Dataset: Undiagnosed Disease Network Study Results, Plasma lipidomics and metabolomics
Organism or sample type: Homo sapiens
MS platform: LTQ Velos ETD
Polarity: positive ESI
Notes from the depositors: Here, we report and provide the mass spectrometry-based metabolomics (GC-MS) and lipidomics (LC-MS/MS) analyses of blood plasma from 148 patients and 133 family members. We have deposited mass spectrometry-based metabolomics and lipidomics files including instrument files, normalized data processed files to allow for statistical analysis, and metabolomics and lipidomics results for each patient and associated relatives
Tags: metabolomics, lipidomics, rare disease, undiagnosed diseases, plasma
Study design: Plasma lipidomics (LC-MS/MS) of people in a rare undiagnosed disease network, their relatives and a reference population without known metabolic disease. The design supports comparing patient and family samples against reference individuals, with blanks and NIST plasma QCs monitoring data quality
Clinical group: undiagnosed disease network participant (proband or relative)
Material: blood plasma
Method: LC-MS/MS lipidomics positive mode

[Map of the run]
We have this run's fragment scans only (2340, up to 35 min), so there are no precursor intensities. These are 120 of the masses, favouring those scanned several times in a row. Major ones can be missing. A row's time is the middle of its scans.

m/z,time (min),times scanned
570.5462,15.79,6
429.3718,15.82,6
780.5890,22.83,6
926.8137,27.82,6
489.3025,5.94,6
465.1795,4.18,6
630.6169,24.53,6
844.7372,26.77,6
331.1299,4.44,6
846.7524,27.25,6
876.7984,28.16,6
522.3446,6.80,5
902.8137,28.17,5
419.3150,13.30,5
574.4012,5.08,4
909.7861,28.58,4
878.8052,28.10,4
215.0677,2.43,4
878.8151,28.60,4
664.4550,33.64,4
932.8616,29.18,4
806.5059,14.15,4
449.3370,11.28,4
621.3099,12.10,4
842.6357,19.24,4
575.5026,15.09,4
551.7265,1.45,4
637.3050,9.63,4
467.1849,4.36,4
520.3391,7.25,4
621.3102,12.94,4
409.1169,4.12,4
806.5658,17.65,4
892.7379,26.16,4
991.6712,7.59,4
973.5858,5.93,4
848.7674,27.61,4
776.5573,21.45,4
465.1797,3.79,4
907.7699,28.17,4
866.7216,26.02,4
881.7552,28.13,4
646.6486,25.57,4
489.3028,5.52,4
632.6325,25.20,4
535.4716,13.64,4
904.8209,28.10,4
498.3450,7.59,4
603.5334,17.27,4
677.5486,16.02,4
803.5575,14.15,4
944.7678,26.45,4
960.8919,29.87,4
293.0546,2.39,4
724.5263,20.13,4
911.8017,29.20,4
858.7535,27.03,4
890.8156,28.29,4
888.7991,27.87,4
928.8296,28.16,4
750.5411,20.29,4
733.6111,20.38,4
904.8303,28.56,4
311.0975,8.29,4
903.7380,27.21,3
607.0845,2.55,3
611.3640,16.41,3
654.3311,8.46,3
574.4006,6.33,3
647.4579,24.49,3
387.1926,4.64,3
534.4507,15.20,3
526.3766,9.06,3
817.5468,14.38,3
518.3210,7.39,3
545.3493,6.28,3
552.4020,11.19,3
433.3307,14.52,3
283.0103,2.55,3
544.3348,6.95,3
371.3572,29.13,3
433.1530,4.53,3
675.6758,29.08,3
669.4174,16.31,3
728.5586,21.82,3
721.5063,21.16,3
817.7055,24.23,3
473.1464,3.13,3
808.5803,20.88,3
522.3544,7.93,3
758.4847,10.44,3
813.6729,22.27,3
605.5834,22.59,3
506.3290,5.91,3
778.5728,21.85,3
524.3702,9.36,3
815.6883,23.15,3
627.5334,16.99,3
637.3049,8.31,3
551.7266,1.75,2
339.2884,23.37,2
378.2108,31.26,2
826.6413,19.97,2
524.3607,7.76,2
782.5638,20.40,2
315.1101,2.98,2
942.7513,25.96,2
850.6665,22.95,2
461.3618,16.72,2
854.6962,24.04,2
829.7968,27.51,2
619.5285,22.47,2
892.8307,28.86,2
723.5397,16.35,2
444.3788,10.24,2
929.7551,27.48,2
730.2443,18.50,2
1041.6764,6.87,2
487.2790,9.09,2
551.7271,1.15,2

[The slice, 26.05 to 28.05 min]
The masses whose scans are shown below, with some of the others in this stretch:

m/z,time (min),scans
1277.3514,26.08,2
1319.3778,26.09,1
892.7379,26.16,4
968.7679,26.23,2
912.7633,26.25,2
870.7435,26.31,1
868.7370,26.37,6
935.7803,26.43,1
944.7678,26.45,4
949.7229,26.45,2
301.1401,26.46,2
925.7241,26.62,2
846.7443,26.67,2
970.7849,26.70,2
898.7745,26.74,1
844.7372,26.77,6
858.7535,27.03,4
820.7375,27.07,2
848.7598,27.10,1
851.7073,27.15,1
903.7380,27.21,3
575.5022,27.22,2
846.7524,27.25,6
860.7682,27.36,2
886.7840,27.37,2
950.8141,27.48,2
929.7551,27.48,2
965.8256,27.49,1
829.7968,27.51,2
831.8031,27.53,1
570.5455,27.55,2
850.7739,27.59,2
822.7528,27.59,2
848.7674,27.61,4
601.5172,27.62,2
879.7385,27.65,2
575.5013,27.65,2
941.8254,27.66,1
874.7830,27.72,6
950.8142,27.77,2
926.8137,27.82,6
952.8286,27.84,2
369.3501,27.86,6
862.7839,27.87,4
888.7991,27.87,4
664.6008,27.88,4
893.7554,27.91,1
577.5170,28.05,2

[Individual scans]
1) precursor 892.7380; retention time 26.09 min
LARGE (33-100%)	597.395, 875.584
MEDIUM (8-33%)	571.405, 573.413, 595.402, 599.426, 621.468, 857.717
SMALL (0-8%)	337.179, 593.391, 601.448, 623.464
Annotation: The ion is C57H98NO6+. A better scan would help confirm this. Some main peaks are unassigned, so the spectrum may be mixed.

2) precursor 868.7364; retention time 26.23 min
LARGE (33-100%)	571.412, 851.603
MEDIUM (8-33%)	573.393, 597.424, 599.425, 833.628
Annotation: The ion is C55H98NO6+. A better scan would help confirm this. Some main peaks are unassigned, so the spectrum may be mixed.

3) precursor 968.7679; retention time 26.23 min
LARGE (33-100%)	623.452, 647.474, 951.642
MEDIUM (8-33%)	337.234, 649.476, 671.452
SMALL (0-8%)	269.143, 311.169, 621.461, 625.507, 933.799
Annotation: Ion formula probably C63H102NO6+. Some main peaks are unassigned, so the spectrum may be mixed.

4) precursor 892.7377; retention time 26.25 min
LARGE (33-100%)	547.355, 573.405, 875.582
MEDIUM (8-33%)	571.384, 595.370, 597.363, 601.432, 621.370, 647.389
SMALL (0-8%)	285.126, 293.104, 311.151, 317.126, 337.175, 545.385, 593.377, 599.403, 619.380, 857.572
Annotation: Ion formula probably C57H98NO6+. Some main peaks are unassigned, so the spectrum may be mixed.

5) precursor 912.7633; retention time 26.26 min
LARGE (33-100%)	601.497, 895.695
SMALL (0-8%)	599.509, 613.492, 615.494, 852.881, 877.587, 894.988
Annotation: Ion formula probably C57H102NO7+. This spectrum alone may not be enough to confirm it. Some main peaks are unassigned, so the spectrum may be mixed.

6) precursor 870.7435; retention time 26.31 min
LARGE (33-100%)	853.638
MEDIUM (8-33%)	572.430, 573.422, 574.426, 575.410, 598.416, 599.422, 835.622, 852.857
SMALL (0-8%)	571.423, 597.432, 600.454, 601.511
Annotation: The ion is C55H98NO6+. The selected precursor is its M+2 isotope peak.

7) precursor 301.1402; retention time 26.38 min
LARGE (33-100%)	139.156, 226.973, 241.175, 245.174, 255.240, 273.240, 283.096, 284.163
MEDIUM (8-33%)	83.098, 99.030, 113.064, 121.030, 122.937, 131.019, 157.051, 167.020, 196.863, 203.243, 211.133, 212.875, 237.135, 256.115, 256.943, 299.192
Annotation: Ion formula probably C16H22NaO4+. A better scan would help confirm this.

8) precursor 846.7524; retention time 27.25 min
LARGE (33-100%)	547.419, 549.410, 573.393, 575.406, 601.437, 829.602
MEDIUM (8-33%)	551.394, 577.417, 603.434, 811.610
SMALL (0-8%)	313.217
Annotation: The ion is C53H100NO6+. A better scan would help confirm this. Some main peaks are unassigned, so the spectrum may be mixed.

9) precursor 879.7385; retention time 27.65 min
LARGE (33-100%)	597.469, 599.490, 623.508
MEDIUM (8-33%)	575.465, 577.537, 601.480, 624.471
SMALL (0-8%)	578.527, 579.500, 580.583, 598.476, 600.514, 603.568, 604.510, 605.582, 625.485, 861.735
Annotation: The ion is C55H100NaO6+. A better scan would help confirm this. Some main peaks are unassigned, so the spectrum may be mixed.

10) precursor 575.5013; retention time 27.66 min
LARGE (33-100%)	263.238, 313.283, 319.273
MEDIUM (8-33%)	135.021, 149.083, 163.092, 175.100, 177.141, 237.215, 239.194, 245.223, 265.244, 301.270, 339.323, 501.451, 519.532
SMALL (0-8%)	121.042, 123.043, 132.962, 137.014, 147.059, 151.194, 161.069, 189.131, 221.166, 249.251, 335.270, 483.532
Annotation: The ion is C37H67O4+. A better scan would help confirm this. Some main peaks are unassigned, so the spectrum may be mixed.

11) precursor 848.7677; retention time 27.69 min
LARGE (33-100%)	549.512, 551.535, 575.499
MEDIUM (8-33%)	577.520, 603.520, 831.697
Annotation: The ion is C53H102NO6+.

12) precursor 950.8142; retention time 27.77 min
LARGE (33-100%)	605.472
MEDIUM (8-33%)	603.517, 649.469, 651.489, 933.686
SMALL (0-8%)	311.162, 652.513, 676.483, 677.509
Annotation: Ion formula probably C61H108NO6+.

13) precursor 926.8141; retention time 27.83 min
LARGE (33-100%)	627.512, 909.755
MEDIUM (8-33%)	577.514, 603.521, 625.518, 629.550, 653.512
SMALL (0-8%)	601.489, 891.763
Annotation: The ion is C59H108NO6+. Some main peaks are unassigned, so the spectrum may be mixed.

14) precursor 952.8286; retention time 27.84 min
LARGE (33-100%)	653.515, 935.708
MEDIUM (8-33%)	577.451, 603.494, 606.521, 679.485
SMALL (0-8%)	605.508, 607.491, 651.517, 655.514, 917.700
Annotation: The ion is C61H110NO6+. A better scan would help confirm this. Some main peaks are unassigned, so the spectrum may be mixed.

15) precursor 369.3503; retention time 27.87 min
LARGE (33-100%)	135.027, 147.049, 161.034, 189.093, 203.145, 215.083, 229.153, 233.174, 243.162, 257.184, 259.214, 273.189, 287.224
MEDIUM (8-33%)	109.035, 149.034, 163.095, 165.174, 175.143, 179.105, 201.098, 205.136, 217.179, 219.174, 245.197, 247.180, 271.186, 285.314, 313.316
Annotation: The ion is C27H45+. A better scan would help confirm this. Some main peaks are unassigned, so the spectrum may be mixed.

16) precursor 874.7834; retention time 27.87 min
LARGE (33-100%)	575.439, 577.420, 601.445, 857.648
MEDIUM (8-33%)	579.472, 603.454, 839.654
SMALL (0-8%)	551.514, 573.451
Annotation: The ion is C55H104NO6+. A better scan would help confirm this. Some main peaks are unassigned, so the spectrum may be mixed.

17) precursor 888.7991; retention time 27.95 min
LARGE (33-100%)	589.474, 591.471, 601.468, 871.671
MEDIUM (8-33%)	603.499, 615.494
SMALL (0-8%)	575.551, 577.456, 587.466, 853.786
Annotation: The ion is C56H106NO6+. A better scan would help confirm this. Some main peaks are unassigned, so the spectrum may be mixed.

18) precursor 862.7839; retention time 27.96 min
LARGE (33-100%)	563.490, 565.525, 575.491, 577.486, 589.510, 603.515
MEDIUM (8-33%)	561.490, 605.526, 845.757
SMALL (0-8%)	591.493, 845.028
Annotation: The ion is C54H104NO6+. A better scan would help confirm this.

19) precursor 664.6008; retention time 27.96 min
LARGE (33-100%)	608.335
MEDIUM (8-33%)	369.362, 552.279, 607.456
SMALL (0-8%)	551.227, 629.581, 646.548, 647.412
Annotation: Ion formula probably C45H78NO2+. A better scan would help confirm this. Some main peaks are unassigned, so the spectrum may be mixed.

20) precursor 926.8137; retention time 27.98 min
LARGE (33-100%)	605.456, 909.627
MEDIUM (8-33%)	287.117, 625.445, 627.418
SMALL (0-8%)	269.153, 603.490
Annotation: Ion formula probably C59H108NO6+. A better scan would help confirm this. Some main peaks are unassigned, so the spectrum may be mixed.

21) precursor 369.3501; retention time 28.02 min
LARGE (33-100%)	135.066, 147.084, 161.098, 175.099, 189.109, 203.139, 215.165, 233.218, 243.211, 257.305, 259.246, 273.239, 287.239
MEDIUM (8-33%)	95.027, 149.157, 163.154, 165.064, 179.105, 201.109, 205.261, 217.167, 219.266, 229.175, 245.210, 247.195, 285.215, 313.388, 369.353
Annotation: Ion formula probably C27H45+. A better scan would help confirm this. Some main peaks are unassigned, so the spectrum may be mixed.

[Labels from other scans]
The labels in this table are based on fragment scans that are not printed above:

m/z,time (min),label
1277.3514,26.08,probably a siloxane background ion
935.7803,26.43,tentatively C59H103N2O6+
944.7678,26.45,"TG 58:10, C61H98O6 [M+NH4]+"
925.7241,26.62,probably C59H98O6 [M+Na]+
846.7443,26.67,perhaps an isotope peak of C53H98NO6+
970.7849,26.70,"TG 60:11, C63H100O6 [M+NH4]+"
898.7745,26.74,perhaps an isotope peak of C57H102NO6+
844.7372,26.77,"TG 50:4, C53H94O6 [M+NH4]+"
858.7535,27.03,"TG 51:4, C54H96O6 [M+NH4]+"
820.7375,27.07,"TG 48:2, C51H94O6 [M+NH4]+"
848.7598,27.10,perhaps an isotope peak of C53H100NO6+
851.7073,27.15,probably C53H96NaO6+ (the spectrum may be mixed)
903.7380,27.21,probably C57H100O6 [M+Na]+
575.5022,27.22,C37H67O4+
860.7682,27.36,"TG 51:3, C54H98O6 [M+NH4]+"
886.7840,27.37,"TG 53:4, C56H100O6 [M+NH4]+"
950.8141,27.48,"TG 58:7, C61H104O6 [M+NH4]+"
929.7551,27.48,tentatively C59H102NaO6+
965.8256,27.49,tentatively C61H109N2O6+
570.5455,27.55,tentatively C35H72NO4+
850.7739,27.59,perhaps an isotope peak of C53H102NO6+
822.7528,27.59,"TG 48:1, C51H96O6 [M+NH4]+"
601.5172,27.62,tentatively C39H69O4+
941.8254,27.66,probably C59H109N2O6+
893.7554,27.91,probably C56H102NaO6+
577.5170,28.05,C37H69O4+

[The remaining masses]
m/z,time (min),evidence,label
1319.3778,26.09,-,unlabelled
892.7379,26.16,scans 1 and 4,probably C57H98NO6+ (the spectrum may be mixed)
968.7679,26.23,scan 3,tentatively C63H102NO6+ (the spectrum may be mixed)
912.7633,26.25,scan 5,tentatively C57H102NO7+ (the spectrum may be mixed)
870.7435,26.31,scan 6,perhaps an isotope peak of C55H98NO6+
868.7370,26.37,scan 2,probably C55H98NO6+ (the spectrum may be mixed)
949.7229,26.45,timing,probably [M+Na]+ of the molecule that gives 944.7678 (TG 58:10)
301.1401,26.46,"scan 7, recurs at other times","tentatively C16H22NaO4+ (perhaps background, or a peak's tail)"
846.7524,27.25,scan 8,probably C53H100NO6+ (the spectrum may be mixed)
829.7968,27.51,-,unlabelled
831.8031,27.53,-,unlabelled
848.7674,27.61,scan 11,probably C53H102NO6+
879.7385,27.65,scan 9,probably C55H100NaO6+ (the spectrum may be mixed)
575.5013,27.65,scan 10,probably C37H67O4+ (the spectrum may be mixed)
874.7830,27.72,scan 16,probably C55H104NO6+ (the spectrum may be mixed)
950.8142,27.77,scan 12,tentatively C61H108NO6+
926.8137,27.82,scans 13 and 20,probably C59H108NO6+ (the spectrum may be mixed)
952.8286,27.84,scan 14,probably C61H110NO6+ (the spectrum may be mixed)
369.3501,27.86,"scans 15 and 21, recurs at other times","probably C27H45+ (the spectrum may be mixed) (perhaps background, or a peak's tail)"
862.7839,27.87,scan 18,probably C54H104NO6+
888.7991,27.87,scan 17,probably C56H106NO6+ (the spectrum may be mixed)
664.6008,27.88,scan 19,tentatively C45H78NO2+ (the spectrum may be mixed)

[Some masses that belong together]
- At 26.45 min, 2 masses probably come from one molecule, TG 58:10 (C61H98O6): 944.7678 [M+NH4]+ and 949.7229 [M+Na]+.